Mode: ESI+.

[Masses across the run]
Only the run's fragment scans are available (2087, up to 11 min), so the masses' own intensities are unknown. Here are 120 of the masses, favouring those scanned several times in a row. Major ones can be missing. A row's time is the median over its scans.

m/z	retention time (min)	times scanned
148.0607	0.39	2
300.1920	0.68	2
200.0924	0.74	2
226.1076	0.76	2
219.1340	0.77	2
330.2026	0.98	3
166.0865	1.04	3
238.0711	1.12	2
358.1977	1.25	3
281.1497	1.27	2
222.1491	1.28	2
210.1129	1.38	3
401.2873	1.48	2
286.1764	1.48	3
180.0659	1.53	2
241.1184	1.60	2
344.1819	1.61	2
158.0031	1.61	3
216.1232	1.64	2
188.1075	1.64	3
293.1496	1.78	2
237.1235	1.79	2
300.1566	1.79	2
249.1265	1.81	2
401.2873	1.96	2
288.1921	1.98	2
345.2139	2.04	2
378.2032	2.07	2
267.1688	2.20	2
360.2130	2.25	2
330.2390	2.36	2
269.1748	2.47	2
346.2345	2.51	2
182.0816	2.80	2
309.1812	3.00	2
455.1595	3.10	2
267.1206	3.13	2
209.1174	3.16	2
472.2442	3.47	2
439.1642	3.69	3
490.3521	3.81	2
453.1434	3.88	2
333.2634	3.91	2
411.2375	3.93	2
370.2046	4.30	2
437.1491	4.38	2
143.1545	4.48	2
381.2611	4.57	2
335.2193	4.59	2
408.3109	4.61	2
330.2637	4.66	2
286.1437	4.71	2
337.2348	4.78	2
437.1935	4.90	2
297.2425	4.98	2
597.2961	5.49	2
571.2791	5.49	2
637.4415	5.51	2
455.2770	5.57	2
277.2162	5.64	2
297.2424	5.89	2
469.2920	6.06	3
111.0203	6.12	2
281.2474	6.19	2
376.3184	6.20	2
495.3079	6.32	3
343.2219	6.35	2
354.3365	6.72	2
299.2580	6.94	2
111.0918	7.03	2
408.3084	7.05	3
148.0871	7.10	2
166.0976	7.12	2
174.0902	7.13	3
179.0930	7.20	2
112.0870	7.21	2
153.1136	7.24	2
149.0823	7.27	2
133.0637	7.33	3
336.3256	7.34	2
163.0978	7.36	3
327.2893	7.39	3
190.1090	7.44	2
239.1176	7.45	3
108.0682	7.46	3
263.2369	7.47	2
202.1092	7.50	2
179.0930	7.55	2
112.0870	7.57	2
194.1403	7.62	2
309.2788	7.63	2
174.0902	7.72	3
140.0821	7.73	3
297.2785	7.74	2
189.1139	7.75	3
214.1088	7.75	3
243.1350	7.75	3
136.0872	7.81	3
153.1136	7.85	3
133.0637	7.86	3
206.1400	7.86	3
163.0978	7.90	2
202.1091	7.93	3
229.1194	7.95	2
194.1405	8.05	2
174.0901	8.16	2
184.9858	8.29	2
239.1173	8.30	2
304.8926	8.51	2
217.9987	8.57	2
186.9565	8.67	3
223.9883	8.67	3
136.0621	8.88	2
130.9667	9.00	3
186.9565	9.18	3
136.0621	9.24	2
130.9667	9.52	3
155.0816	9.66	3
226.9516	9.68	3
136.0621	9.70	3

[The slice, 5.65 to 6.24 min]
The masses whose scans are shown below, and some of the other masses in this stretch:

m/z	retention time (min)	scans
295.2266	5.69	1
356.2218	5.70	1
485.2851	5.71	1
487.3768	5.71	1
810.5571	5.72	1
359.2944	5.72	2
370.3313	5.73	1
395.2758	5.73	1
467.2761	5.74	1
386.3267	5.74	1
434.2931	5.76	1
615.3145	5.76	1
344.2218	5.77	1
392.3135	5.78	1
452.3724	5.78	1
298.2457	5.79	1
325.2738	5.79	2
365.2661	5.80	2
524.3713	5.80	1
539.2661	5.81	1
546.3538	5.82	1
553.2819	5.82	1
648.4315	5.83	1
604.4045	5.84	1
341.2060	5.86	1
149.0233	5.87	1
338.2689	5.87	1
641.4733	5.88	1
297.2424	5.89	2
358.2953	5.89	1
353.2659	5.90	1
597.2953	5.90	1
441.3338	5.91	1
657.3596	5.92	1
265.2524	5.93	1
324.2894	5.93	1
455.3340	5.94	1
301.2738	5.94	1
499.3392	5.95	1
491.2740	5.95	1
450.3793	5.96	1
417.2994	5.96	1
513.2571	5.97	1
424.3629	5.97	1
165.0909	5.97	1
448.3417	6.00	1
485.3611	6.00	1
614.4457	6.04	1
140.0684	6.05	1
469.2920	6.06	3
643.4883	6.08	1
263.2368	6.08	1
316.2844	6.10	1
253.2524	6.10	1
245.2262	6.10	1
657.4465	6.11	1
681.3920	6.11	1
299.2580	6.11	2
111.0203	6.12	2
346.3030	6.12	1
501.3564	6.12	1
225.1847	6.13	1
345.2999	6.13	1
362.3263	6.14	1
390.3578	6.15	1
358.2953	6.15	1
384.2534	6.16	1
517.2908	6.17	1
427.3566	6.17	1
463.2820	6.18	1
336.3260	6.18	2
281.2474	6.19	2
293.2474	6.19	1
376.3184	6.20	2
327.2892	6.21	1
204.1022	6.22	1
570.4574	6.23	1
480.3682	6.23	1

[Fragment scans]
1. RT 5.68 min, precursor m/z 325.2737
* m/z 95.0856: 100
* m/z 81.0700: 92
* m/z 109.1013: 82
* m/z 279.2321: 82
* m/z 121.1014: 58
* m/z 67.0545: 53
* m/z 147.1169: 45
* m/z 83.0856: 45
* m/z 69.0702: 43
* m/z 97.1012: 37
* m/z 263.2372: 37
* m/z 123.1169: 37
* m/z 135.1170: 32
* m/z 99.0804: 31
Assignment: The ion is C20H37O3+.
Peaks: 279.2321 = C18H31O2+ | 263.2372 = C18H31O+ | 147.1169 = C11H15+ | 135.1170 = C10H15+ | 123.1169 = C9H15+ | 121.1014 = C9H13+ | 109.1013 = C8H13+ | 99.0804 = C6H11O+ | 97.1012 = C7H13+ | 95.0856 = C7H11+ | 83.0856 = C6H11+ | 81.0700 = C6H9+ | 69.0702 = C5H9+ | 67.0545 = C5H7+

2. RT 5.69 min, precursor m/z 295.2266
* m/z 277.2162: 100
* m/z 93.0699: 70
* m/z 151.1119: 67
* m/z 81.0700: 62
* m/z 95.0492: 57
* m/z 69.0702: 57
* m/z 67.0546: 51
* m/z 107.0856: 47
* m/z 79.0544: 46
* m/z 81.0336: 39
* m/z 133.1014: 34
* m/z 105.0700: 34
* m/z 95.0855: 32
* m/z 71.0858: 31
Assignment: The ion is C18H31O3+. Class: Fatty Acyls.
Peaks: 277.2162 = C18H29O2+ | 151.1119 = C10H15O+ | 133.1014 = C10H13+ | 107.0856 = C8H11+ | 105.0700 = C8H9+ | 95.0855 = C7H11+ | 95.0492 = C6H7O+ | 93.0699 = C7H9+ | 81.0700 = C6H9+ | 81.0336 = C5H5O+ | 79.0544 = C6H7+ | 71.0858 = C5H11+ | 69.0702 = C5H9+ | 67.0546 = C5H7+

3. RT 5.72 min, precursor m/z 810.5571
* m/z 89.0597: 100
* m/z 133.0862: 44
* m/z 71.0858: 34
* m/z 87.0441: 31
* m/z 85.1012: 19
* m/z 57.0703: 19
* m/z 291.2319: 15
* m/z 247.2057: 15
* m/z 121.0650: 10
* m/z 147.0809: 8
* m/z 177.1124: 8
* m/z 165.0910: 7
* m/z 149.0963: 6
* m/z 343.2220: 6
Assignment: Ion C41H80NO14+, likely [M+NH4]+ of C41H76O14; structure open. Class: Phenol ethers.
Structure candidates for C41H76O14 [M+NH4]+, most likely first: CCCCCCCCCc1ccc(OCCOCCOCCOCCOCCOCCOCCOCCOCCOCCOCCOCCOCCO)cc1 0.46 | CCCCCCC(C)(C)c1ccc(OCCOCCOCCOCCOCCOCCOCCOCCOCCOCCOCCOCCOCCO)cc1 0.07 | CCC(C)CCC(CC)c1ccc(OCCOCCOCCOCCOCCOCCOCCOCCOCCOCCOCCOCCOCCO)cc1 0.05 | CCCCCC(C)(CC)c1ccc(OCCOCCOCCOCCOCCOCCOCCOCCOCCOCCOCCOCCOCCO)cc1 0.04 | none of these 0.38
Peaks: 291.2319 = C19H31O2+ | 247.2057 = C17H27O+ | 177.1124 = C8H17O4+ | 165.0910 = C10H13O2+ | 149.0963 = C10H13O+ | 147.0809 = C10H11O+ | 133.0862 = C6H13O3+ | 121.0650 = C8H9O+ | 89.0597 = C4H9O2+ | 87.0441 = C4H7O2+ | 85.1012 = C6H13+ | 71.0858 = C5H11+ | 57.0703 = C4H9+

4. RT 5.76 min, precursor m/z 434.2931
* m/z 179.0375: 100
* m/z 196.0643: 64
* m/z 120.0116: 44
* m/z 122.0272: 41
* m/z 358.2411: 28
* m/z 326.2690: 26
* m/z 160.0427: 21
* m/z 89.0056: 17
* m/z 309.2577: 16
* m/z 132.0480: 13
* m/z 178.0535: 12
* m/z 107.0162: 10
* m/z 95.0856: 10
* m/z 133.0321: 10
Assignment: [M+H]+ of C22H43NO5S; a weak lead is CCCCCCCCCCCCCCCC(=O)NC(CSCC(O)CO)C(=O)O or something close to it. Class: Carboxylic acids and derivatives.
Peaks: 358.2411 = C19H36NO3S+ | 326.2690 = C19H36NO3+ | 196.0643 = C6H14NO4S+ | 179.0375 = C6H11O4S+ | 178.0535 = C6H12NO3S+ | 160.0427 = C6H10NO2S+ | 133.0321 = C5H9O2S+ | 132.0480 = C5H10NOS+ | 122.0272 = C3H8NO2S+ | 120.0116 = C3H6NO2S+ | 107.0162 = C3H7O2S+ | 95.0856 = C7H11+ | 89.0056 = C3H5OS+

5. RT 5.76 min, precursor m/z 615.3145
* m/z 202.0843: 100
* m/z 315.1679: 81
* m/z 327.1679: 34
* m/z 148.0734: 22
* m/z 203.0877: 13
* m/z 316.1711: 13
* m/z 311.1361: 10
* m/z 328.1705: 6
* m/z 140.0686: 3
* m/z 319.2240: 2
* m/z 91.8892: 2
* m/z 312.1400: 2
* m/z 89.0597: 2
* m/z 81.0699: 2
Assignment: Ion C33H44N4NaO6+, likely [M+Na]+ of C33H44N4O6; structure open. Class: Tetrapyrroles and derivatives.
Structure candidates for C33H44N4O6 [M+Na]+, most likely first: C=CC1=C(C)C(Cc2[nH]c(CC3=C(CCC(=O)O)C(C)C(=CC4NC(=O)C(C)C4CC)N3)c(CCC(=O)O)c2C)NC1=O 0.14 | none of these 0.86
Peaks: 327.1679 = C17H24N2NaO3+ | 315.1679 = C16H24N2NaO3+ | 202.0843 = C10H13NNaO2+ | 148.0734 = C7H11NNaO+

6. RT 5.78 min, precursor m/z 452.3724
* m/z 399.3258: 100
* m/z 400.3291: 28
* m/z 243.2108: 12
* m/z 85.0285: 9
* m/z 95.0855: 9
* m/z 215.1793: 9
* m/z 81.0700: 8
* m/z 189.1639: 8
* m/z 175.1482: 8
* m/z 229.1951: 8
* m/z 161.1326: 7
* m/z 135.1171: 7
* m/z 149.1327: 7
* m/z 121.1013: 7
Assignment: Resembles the [M+NH4]+ spectrum of ChenoDeoxyCholic acid (CC(CCC(=O)O)C1CCC2C3C(O)CC4CC(O)CCC4(C)C3CCC12C, m/z 410.3265); the precursor differs by +C3H6. 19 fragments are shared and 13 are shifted. Ion C27H50NO4+, neutral C27H46O4. The link is tentative.
Peaks: 399.3258 = C27H43O2+ | 243.2108 = C18H27+ | 229.1951 = C17H25+ | 215.1793 = C16H23+ | 189.1639 = C14H21+ | 175.1482 = C13H19+ | 161.1326 = C12H17+ | 149.1327 = C11H17+ | 135.1171 = C10H15+ | 121.1013 = C9H13+ | 95.0855 = C7H11+ | 81.0700 = C6H9+

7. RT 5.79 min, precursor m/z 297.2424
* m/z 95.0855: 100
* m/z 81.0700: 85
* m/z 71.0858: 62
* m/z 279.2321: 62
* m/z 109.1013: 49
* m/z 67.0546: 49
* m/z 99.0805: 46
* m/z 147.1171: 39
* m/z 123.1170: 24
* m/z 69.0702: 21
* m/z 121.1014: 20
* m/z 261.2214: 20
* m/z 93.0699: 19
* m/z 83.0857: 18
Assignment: The ion is C18H33O3+.
Peaks: 279.2321 = C18H31O2+ | 261.2214 = C18H29O+ | 147.1171 = C11H15+ | 123.1170 = C9H15+ | 121.1014 = C9H13+ | 109.1013 = C8H13+ | 99.0805 = C6H11O+ | 95.0855 = C7H11+ | 93.0699 = C7H9+ | 83.0857 = C6H11+ | 81.0700 = C6H9+ | 71.0858 = C5H11+ | 69.0702 = C5H9+ | 67.0546 = C5H7+

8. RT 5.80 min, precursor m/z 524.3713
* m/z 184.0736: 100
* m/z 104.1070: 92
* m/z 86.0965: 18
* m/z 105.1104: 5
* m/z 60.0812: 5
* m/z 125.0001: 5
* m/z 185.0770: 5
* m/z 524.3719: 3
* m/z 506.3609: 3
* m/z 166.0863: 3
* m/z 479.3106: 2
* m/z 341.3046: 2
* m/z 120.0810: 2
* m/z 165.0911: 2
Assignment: Lipid: LPC 18:0 (C26H54NO7P, [M+H]+). Branching and the place of the chain on the backbone are not determined.
Peaks: 524.3719 = precursor | 184.0736 = C5H15NO4P+ | 125.0001 = C2H6O4P+ | 104.1070 = C5H14NO+ | 86.0965 = C5H12N+ | 60.0812 = C3H10N+

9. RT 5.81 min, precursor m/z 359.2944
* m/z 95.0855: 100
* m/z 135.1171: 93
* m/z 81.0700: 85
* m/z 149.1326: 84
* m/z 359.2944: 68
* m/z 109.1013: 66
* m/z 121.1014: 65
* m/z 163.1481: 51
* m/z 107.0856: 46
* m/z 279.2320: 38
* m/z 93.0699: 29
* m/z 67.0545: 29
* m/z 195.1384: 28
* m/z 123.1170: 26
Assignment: Putatively Lithocholic acid (C24H40O3, [M+H-H2O]+): CC(CCC(=O)O)C1CCC2C3CCC4CC(O)CCC4(C)C3CCC12C. Class: Lipids and lipid-like molecules > Steroids and steroid derivatives.
Peaks: 359.2944 = precursor | 195.1384 = C12H19O2+ | 163.1481 = C12H19+ | 149.1326 = C11H17+ | 135.1171 = C10H15+ | 123.1170 = C9H15+ | 121.1014 = C9H13+ | 109.1013 = C8H13+ | 107.0856 = C8H11+ | 95.0855 = C7H11+ | 93.0699 = C7H9+ | 81.0700 = C6H9+ | 67.0545 = C5H7+

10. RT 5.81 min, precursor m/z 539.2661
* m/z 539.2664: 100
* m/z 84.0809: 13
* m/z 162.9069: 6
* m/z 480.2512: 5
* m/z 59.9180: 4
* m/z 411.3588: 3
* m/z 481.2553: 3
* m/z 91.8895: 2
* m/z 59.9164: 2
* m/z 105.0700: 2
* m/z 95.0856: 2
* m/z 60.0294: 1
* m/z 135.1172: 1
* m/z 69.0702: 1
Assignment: By mass alone: 135.1172 C10H15+, 105.0700 C8H9+, 95.0856 C7H11+, 84.0809 C5H10N+, 69.0702 C5H9+. Possible markers: 84.0809 (lysine or pipecolate immonium).

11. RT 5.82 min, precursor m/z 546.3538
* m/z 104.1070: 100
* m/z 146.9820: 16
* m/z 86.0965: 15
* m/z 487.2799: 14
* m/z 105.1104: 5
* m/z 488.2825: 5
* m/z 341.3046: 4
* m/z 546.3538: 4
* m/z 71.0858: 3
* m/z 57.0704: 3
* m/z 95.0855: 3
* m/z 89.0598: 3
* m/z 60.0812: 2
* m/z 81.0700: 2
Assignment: Appears at about the same time as scan 8, and together they fit one molecule, C26H54NO7P, as [M+H]+ there and [M+Na]+ here. LPC 18:0, C26H54NO7P, [M+Na]+ (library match). Compound class: lysophosphatidylcholine.
Peaks: 546.3538 = precursor | 487.2799 = C23H45NaO7P+ | 341.3046 = C21H41O3+ | 146.9820 = C2H5NaO4P+ | 104.1070 = C5H14NO+ | 95.0855 = C7H11+ | 86.0965 = C5H12N+ | 81.0700 = C6H9+ | 71.0858 = C5H11+ | 60.0812 = C3H10N+ | 57.0704 = C4H9+

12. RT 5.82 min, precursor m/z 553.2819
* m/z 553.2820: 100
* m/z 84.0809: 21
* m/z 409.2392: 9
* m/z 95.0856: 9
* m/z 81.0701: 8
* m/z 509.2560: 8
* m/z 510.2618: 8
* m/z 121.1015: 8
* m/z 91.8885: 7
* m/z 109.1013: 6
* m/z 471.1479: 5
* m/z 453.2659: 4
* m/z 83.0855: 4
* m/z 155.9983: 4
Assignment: By mass alone: 121.1015 C9H13+, 109.1013 C8H13+, 95.0856 C7H11+, 84.0809 C5H10N+, 83.0855 C6H11+, 81.0701 C6H9+. Possible markers: 84.0809 (lysine or pipecolate immonium).

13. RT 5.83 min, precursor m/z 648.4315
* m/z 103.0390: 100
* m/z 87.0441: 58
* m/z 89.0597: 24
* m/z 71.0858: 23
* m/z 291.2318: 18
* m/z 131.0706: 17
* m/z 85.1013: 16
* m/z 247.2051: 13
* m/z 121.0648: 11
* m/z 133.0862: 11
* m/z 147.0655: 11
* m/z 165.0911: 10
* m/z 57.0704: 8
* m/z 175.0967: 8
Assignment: Level 3: related to the [M+NH4]+ ion of Nonoxynol-9, CCCCCCCCCc1ccc(OCCOCCOCCOCCOCCOCCOCCOCCOCCO)cc1, with +O -H2 (+13.9793 Da). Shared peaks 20, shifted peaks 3. Ion C33H62NO11+, neutral C33H58O11. Treat the relationship as a lead only.
Peaks: 291.2318 = C19H31O2+ | 247.2051 = C17H27O+ | 175.0967 = C8H15O4+ | 165.0911 = C10H13O2+ | 147.0655 = C6H11O4+ | 133.0862 = C6H13O3+ | 131.0706 = C6H11O3+ | 121.0648 = C8H9O+ | 103.0390 = C4H7O3+ | 89.0597 = C4H9O2+ | 87.0441 = C4H7O2+ | 85.1013 = C6H13+ | 71.0858 = C5H11+ | 57.0704 = C4H9+

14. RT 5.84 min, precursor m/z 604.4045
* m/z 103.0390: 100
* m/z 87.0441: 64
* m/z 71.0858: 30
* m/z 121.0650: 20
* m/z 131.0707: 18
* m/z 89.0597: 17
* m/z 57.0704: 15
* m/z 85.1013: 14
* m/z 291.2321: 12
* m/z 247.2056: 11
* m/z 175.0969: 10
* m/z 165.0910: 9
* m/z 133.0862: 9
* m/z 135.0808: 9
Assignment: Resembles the [M+NH4]+ spectrum of Nonoxynol-9 (CCCCCCCCCc1ccc(OCCOCCOCCOCCOCCOCCOCCOCCOCCO)cc1, m/z 634.4525); the precursor differs by -C2H6. (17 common, 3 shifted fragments) Ion C31H58NO10+, neutral C31H54O10. The link is tentative.
Peaks: 291.2321 = C19H31O2+ | 247.2056 = C17H27O+ | 175.0969 = C8H15O4+ | 165.0910 = C10H13O2+ | 135.0808 = C9H11O+ | 133.0862 = C6H13O3+ | 131.0707 = C6H11O3+ | 121.0650 = C8H9O+ | 103.0390 = C4H7O3+ | 89.0597 = C4H9O2+ | 87.0441 = C4H7O2+ | 85.1013 = C6H13+ | 71.0858 = C5H11+ | 57.0704 = C4H9+

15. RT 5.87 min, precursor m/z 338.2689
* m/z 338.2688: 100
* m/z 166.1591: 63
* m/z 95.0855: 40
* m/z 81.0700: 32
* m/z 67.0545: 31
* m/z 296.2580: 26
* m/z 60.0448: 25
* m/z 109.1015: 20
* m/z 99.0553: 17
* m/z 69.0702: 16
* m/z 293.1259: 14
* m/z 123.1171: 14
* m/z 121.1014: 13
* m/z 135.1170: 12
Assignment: The ion is C20H36NO3+.
Peaks: 338.2688 = precursor | 296.2580 = C18H34NO2+ | 166.1591 = C11H20N+ | 135.1170 = C10H15+ | 123.1171 = C9H15+ | 121.1014 = C9H13+ | 109.1015 = C8H13+ | 95.0855 = C7H11+ | 81.0700 = C6H9+ | 69.0702 = C5H9+ | 67.0545 = C5H7+ | 60.0448 = C2H6NO+

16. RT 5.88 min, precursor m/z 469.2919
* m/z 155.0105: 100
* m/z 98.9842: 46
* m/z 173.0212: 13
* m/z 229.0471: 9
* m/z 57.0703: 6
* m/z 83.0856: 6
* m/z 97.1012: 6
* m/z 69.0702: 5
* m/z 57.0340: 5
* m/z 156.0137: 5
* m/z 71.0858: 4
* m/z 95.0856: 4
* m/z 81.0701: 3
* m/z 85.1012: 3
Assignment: [M+H]+ of LPG O-16:1, C22H45O8P.
Peaks: 229.0471 = C6H14O7P+ | 173.0212 = C3H10O6P+ | 155.0105 = C3H8O5P+ | 98.9842 = H4O4P+ | 97.1012 = C7H13+ | 83.0856 = C6H11+ | 71.0858 = C5H11+ | 69.0702 = C5H9+ | 57.0703 = C4H9+ | 57.0340 = C3H5O+

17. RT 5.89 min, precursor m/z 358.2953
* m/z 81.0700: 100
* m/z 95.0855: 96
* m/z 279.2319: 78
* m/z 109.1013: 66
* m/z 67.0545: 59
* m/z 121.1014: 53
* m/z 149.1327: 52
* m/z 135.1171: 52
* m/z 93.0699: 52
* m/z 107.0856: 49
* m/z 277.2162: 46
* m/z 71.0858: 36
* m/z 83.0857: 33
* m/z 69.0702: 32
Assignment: The ion is C20H40NO4+.
Peaks: 279.2319 = C18H31O2+ | 277.2162 = C18H29O2+ | 149.1327 = C11H17+ | 135.1171 = C10H15+ | 121.1014 = C9H13+ | 109.1013 = C8H13+ | 107.0856 = C8H11+ | 95.0855 = C7H11+ | 93.0699 = C7H9+ | 83.0857 = C6H11+ | 81.0700 = C6H9+ | 71.0858 = C5H11+ | 69.0702 = C5H9+ | 67.0545 = C5H7+

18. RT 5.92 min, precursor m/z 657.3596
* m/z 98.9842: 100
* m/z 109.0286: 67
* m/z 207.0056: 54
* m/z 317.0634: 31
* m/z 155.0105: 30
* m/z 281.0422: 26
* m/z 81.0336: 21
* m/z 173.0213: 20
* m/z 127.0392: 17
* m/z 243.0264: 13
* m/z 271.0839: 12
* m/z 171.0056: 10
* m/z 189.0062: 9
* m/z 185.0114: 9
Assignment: By mass alone: 127.0392 C6H7O3+, 109.0286 C6H5O2+, 81.0336 C5H5O+.

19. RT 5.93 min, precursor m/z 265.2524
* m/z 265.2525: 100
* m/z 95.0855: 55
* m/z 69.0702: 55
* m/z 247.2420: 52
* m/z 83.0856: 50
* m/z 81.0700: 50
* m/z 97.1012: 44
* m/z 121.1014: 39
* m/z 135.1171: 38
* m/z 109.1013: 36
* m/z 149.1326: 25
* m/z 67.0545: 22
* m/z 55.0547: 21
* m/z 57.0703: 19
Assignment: The ion is C18H33O+. Class: Fatty Acyls.
Peaks: 265.2525 = precursor | 247.2420 = C18H31+ | 149.1326 = C11H17+ | 135.1171 = C10H15+ | 121.1014 = C9H13+ | 109.1013 = C8H13+ | 97.1012 = C7H13+ | 95.0855 = C7H11+ | 83.0856 = C6H11+ | 81.0700 = C6H9+ | 69.0702 = C5H9+ | 67.0545 = C5H7+ | 57.0703 = C4H9+ | 55.0547 = C4H7+

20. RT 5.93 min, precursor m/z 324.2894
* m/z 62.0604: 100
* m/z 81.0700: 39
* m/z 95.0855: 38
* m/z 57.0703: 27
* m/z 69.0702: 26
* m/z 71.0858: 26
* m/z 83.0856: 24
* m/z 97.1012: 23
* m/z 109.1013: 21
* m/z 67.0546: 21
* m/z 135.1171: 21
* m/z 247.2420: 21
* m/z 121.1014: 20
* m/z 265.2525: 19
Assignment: Fragments are those of a N-acylethanolamine. Mass fits NAE 18:2, C20H37NO2, as [M+H]+.
Peaks: 265.2525 = C18H33O+ | 247.2420 = C18H31+ | 135.1171 = C10H15+ | 121.1014 = C9H13+ | 109.1013 = C8H13+ | 97.1012 = C7H13+ | 95.0855 = C7H11+ | 83.0856 = C6H11+ | 81.0700 = C6H9+ | 71.0858 = C5H11+ | 69.0702 = C5H9+ | 67.0546 = C5H7+ | 62.0604 = C2H8NO+ | 57.0703 = C4H9+

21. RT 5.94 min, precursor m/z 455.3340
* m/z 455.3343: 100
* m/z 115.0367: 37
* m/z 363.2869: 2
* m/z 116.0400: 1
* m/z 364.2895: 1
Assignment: Ion C24H48NaO6+, likely [M+Na]+ of C24H48O6; structure open.
Peaks: 455.3343 = precursor | 363.2869 = C21H40NaO3+ | 115.0367 = C3H8NaO3+

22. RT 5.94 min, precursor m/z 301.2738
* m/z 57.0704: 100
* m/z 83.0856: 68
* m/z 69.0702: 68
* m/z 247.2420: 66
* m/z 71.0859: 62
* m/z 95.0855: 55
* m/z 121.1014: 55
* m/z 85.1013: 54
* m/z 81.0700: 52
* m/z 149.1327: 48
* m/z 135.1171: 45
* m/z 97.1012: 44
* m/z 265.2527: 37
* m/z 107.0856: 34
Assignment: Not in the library, but it fragments like 16-hydroxypalmitic acid (O=C(O)CCCCCCCCCCCCCCCO) offset by +28.0313 = +C2H4. (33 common, 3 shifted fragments) That gives C18H36O3 ([M+H]+). Suggests C2H4 more (chain two carbons longer, or two methyls). The formula is firmer than the structure.
Peaks: 265.2527 = C18H33O+ | 247.2420 = C18H31+ | 149.1327 = C11H17+ | 135.1171 = C10H15+ | 121.1014 = C9H13+ | 107.0856 = C8H11+ | 97.1012 = C7H13+ | 95.0855 = C7H11+ | 85.1013 = C6H13+ | 83.0856 = C6H11+ | 81.0700 = C6H9+ | 71.0859 = C5H11+ | 69.0702 = C5H9+ | 57.0704 = C4H9+

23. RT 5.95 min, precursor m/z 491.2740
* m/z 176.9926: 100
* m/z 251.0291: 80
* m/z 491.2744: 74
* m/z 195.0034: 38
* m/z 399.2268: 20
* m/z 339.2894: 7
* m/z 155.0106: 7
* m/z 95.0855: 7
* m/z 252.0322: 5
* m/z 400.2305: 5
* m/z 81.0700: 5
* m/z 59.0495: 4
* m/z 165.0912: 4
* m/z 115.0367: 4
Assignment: Likely the lipid LPG O-16:1 (C22H45O8P, [M+Na]+).
Peaks: 491.2744 = precursor | 399.2268 = C19H37NaO5P+ | 339.2894 = C21H39O3+ | 251.0291 = C6H13NaO7P+ | 195.0034 = C3H9NaO6P+ | 176.9926 = C3H7NaO5P+ | 165.0912 = C10H13O2+ | 115.0367 = C3H8NaO3+ | 95.0855 = C7H11+ | 81.0700 = C6H9+ | 59.0495 = C3H7O+

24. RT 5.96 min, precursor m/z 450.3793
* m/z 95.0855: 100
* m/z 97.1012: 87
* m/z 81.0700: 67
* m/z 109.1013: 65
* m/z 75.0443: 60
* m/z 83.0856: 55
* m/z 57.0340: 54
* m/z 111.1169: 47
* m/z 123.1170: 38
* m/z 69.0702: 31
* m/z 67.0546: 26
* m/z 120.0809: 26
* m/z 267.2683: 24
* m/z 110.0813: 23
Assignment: Comes out with scan 21, and the two masses fit one molecule, C24H48O6, as [M+Na]+ there and [M+NH4]+ here. So this ion is probably C24H52NO6+.
Peaks: 123.1170 = C9H15+ | 111.1169 = C8H15+ | 109.1013 = C8H13+ | 97.1012 = C7H13+ | 95.0855 = C7H11+ | 83.0856 = C6H11+ | 81.0700 = C6H9+ | 75.0443 = C3H7O2+ | 69.0702 = C5H9+ | 67.0546 = C5H7+ | 57.0340 = C3H5O+

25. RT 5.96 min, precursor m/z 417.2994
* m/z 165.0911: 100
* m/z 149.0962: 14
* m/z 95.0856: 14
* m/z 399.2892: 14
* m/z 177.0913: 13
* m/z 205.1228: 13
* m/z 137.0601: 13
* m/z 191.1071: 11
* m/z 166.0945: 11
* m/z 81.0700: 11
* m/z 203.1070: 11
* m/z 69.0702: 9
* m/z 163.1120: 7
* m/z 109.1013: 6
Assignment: The ion is C26H41O4+. This scan alone may not settle the call.
Peaks: 399.2892 = C26H39O3+ | 205.1228 = C13H17O2+ | 203.1070 = C13H15O2+ | 191.1071 = C12H15O2+ | 177.0913 = C11H13O2+ | 165.0911 = C10H13O2+ | 163.1120 = C11H15O+ | 149.0962 = C10H13O+ | 137.0601 = C8H9O2+ | 109.1013 = C8H13+ | 95.0856 = C7H11+ | 81.0700 = C6H9+ | 69.0702 = C5H9+

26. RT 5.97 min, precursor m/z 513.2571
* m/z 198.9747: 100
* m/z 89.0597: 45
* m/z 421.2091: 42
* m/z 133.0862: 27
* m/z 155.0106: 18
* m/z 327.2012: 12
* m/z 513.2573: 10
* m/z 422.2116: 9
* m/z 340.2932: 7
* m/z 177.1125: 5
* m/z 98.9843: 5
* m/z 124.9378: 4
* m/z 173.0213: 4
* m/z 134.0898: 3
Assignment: Comes out with scan 23, and together they fit one molecule, C22H45O8P, as [M+Na]+ there and [M+2Na-H]+ here. Without that clue: By mass alone: 133.0862 C6H13O3+, 89.0597 C4H9O2+. Possible markers: 133.0862 (polyethylene glycol unit), 89.0597 (polyethylene glycol unit). Tentative formulas, best first: C26H38N2NaO7+, score 0.13.

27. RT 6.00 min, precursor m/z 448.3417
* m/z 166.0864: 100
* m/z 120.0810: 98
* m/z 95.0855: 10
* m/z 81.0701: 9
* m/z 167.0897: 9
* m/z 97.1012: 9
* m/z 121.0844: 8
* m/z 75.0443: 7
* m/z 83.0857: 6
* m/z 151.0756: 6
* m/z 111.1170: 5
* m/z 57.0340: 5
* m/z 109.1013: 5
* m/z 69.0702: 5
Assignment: The ion is C27H46NO4+. Class: Carboxylic acids and derivatives.
Peaks: 166.0864 = C9H12NO2+ | 151.0756 = C9H11O2+ | 120.0810 = C8H10N+ | 111.1170 = C8H15+ | 109.1013 = C8H13+ | 97.1012 = C7H13+ | 95.0855 = C7H11+ | 83.0857 = C6H11+ | 81.0701 = C6H9+ | 75.0443 = C3H7O2+ | 69.0702 = C5H9+ | 57.0340 = C3H5O+

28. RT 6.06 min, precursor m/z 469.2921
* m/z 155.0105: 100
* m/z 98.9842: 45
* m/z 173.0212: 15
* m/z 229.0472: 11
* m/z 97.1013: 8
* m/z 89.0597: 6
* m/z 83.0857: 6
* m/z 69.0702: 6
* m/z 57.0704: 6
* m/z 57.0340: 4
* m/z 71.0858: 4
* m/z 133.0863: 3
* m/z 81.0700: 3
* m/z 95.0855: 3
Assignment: [M+H]+ of LPG O-16:1, C22H45O8P.
Peaks: 229.0472 = C6H14O7P+ | 173.0212 = C3H10O6P+ | 155.0105 = C3H8O5P+ | 98.9842 = H4O4P+ | 97.1013 = C7H13+ | 89.0597 = C4H9O2+ | 83.0857 = C6H11+ | 71.0858 = C5H11+ | 69.0702 = C5H9+ | 57.0704 = C4H9+ | 57.0340 = C3H5O+

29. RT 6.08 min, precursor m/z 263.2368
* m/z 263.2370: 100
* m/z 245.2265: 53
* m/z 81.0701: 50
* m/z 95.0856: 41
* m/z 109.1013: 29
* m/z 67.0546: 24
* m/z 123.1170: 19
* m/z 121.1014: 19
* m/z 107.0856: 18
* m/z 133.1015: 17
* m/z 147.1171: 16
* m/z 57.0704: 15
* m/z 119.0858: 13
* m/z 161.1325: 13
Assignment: The ion is C18H31O+. Class: Fatty Acyls.
Peaks: 263.2370 = precursor | 245.2265 = C18H29+ | 161.1325 = C12H17+ | 147.1171 = C11H15+ | 133.1015 = C10H13+ | 123.1170 = C9H15+ | 121.1014 = C9H13+ | 119.0858 = C9H11+ | 109.1013 = C8H13+ | 107.0856 = C8H11+ | 95.0856 = C7H11+ | 81.0701 = C6H9+ | 67.0546 = C5H7+ | 57.0704 = C4H9+

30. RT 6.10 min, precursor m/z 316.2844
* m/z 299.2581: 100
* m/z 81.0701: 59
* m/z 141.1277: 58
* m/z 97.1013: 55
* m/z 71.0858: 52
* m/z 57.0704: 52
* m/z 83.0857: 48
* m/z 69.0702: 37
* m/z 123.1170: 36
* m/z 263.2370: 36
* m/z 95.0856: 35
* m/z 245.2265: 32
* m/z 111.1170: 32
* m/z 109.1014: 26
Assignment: The ion is C18H38NO3+. Class: Fatty Acyls.
Peaks: 299.2581 = C18H35O3+ | 263.2370 = C18H31O+ | 245.2265 = C18H29+ | 141.1277 = C9H17O+ | 123.1170 = C9H15+ | 111.1170 = C8H15+ | 109.1014 = C8H13+ | 97.1013 = C7H13+ | 95.0856 = C7H11+ | 83.0857 = C6H11+ | 81.0701 = C6H9+ | 71.0858 = C5H11+ | 69.0702 = C5H9+ | 57.0704 = C4H9+

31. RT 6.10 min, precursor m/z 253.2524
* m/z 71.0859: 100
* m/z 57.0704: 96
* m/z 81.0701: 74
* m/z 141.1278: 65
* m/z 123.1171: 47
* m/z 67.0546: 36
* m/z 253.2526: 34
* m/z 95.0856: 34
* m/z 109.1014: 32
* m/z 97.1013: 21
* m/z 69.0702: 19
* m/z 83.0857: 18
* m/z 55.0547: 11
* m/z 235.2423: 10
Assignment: The ion is C17H33O+. Class: Fatty Acyls.
Peaks: 253.2526 = precursor | 235.2423 = C17H31+ | 141.1278 = C9H17O+ | 123.1171 = C9H15+ | 109.1014 = C8H13+ | 97.1013 = C7H13+ | 95.0856 = C7H11+ | 83.0857 = C6H11+ | 81.0701 = C6H9+ | 71.0859 = C5H11+ | 69.0702 = C5H9+ | 67.0546 = C5H7+ | 57.0704 = C4H9+ | 55.0547 = C4H7+

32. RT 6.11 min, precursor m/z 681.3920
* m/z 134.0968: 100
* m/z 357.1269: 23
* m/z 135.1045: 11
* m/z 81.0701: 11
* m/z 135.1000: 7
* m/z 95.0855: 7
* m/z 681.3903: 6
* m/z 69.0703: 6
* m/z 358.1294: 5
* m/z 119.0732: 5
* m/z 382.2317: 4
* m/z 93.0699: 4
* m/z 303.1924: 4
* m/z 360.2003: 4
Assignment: By mass alone: 134.0968 C9H12N+, 95.0855 C7H11+, 81.0701 C6H9+, 69.0703 C5H9+.

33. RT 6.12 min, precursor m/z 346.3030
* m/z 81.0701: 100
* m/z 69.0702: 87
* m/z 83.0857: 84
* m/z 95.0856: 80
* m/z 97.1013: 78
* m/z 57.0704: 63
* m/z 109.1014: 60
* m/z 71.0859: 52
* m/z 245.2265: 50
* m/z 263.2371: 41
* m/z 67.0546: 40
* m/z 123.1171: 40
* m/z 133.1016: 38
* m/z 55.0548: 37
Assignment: Ion C20H41O4+, likely [M+H]+ of C20H40O4; structure open. The selected precursor is its M+1 isotope peak.

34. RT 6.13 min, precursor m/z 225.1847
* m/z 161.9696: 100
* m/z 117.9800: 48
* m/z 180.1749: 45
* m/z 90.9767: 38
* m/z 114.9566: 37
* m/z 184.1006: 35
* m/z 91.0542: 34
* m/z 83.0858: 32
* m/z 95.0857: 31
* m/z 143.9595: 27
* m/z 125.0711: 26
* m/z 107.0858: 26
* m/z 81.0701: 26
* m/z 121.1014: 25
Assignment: Tentative composition C14H25O2+. Some main peaks are unassigned, so the spectrum may be mixed.

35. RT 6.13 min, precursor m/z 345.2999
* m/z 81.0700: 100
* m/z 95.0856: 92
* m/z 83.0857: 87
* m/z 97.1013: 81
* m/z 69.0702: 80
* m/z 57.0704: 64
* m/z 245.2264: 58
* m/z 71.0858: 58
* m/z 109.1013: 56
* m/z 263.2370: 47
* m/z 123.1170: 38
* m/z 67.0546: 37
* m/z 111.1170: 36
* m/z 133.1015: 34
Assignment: Ion C20H41O4+, likely [M+H]+ of C20H40O4; structure open.
Peaks: 263.2370 = C18H31O+ | 245.2264 = C18H29+ | 133.1015 = C10H13+ | 123.1170 = C9H15+ | 111.1170 = C8H15+ | 109.1013 = C8H13+ | 97.1013 = C7H13+ | 95.0856 = C7H11+ | 83.0857 = C6H11+ | 81.0700 = C6H9+ | 71.0858 = C5H11+ | 69.0702 = C5H9+ | 67.0546 = C5H7+ | 57.0704 = C4H9+

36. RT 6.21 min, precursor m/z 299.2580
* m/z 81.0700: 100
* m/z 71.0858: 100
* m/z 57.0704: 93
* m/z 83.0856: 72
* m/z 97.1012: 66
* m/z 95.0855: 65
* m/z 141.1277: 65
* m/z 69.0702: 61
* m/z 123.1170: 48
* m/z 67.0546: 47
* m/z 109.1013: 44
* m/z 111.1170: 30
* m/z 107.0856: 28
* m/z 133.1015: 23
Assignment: The ion is C18H35O3+.
Peaks: 141.1277 = C9H17O+ | 133.1015 = C10H13+ | 123.1170 = C9H15+ | 111.1170 = C8H15+ | 109.1013 = C8H13+ | 107.0856 = C8H11+ | 97.1012 = C7H13+ | 95.0855 = C7H11+ | 83.0856 = C6H11+ | 81.0700 = C6H9+ | 71.0858 = C5H11+ | 69.0702 = C5H9+ | 67.0546 = C5H7+ | 57.0704 = C4H9+

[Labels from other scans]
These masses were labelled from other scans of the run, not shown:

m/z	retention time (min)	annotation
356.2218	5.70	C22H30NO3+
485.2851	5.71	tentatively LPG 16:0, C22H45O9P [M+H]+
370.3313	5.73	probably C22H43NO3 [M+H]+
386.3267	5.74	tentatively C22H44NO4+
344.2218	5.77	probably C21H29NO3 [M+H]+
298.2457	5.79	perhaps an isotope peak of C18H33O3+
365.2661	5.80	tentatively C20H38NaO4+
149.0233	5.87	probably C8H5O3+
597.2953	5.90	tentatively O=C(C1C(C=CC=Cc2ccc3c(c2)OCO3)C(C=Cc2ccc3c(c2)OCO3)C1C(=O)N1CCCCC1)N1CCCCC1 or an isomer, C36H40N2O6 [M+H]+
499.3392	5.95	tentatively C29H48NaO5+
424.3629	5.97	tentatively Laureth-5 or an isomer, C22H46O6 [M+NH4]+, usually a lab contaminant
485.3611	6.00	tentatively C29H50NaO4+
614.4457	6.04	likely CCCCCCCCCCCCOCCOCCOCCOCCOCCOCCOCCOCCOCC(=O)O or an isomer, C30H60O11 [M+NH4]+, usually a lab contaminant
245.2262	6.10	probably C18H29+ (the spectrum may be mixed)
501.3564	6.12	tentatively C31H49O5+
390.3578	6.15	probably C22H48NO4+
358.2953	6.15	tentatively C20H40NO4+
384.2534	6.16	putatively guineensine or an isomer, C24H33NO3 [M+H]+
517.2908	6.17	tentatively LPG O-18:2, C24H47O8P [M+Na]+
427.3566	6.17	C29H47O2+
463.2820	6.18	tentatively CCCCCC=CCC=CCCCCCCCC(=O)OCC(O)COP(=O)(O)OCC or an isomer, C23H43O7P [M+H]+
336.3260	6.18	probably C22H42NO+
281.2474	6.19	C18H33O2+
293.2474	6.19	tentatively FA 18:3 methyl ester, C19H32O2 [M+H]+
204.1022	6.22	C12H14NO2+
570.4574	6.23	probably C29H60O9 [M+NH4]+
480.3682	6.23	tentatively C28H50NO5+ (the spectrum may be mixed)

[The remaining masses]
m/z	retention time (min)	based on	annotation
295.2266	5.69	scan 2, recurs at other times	C18H31O3+ (perhaps background, or a peak's tail)
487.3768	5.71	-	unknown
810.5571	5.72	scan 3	probably C41H76O14 [M+NH4]+
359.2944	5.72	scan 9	putatively Lithocholic acid, C24H40O3 [M+H-H2O]+
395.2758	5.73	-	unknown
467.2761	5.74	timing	probably [M+H-H2O]+ of the molecule that gives 485.2851 (tentatively LPG 16:0)
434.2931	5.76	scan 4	tentatively CCCCCCCCCCCCCCCC(=O)NC(CSCC(O)CO)C(=O)O or an isomer, C22H43NO5S [M+H]+
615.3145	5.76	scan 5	probably C33H44N4O6 [M+Na]+
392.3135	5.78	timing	probably [M+Na]+ of the molecule that gives 370.3313 (C22H43NO3)
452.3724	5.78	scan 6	probably C27H46O4 [M+NH4]+
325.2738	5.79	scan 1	C20H37O3+
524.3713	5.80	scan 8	LPC 18:0, C26H54NO7P [M+H]+
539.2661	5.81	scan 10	unknown
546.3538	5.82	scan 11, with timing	probably [M+Na]+ of the molecule that gives 524.3713 (LPC 18:0)
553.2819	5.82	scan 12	unknown
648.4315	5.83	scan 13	probably C33H58O11 [M+NH4]+
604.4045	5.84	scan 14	probably C31H54O10 [M+NH4]+
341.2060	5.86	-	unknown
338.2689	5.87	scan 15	C20H36NO3+
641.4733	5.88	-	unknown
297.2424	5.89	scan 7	C18H33O3+
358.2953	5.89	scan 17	C20H40NO4+
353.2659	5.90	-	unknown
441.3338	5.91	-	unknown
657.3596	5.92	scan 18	unknown
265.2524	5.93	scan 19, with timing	probably [M+H-2H2O]+ of the molecule that gives 301.2738 (C18H36O3)
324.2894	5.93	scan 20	NAE 18:2, C20H37NO2 [M+H]+
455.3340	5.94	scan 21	probably C24H48O6 [M+Na]+
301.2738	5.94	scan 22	probably C18H36O3 [M+H]+
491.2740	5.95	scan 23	likely LPG O-16:1, C22H45O8P [M+Na]+
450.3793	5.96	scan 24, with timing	probably [M+NH4]+ of the molecule that gives 455.3340 (C24H48O6)
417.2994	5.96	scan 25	probably C26H41O4+
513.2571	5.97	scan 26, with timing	probably [M+2Na-H]+ of the molecule that gives 491.2740 (likely LPG O-16:1)
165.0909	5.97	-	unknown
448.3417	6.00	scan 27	C27H46NO4+
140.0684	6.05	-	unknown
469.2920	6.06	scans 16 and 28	LPG O-16:1, C22H45O8P [M+H]+
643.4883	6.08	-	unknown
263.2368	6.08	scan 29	C18H31O+
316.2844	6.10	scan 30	C18H38NO3+
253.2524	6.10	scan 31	C17H33O+
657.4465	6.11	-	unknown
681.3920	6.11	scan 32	unknown
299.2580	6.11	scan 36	C18H35O3+
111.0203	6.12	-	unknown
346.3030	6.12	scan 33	perhaps an isotope peak of C20H41O4+
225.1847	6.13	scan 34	tentatively C14H25O2+ (the spectrum may be mixed)
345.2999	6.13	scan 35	probably C20H40O4 [M+H]+
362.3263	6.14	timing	probably [M+NH4]+ of the molecule that gives 345.2999 (C20H40O4)
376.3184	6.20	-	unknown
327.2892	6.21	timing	probably [M+H-H2O]+ of the molecule that gives 345.2999 (C20H40O4)

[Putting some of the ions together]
- At 5.71 min, 2 masses probably come from one molecule, tentatively LPG 16:0 (C22H45O9P): 485.2851 [M+H]+ and 467.2761 [M+H-H2O]+.
- At 5.73 min, 2 masses probably come from one molecule, C22H43NO3: 370.3313 [M+H]+ and 392.3135 [M+Na]+.
- At 5.80 min, 2 masses probably come from one molecule, LPC 18:0 (C26H54NO7P): 524.3713 [M+H]+ and 546.3538 [M+Na]+.
- At 5.94 min, 2 masses probably come from one molecule, C24H48O6: 455.3340 [M+Na]+ and 450.3793 [M+NH4]+.
- At 5.94 min, 2 masses probably come from one molecule, C18H36O3: 301.2738 [M+H]+ and 265.2524 [M+H-2H2O]+.
- At 5.95 min, 2 masses probably come from one molecule, likely LPG O-16:1 (C22H45O8P): 491.2740 [M+Na]+ and 513.2571 [M+2Na-H]+.
- At 6.13 min, 3 masses probably come from one molecule, C20H40O4: 345.2999 [M+H]+, 362.3263 [M+NH4]+ and 327.2892 [M+H-H2O]+.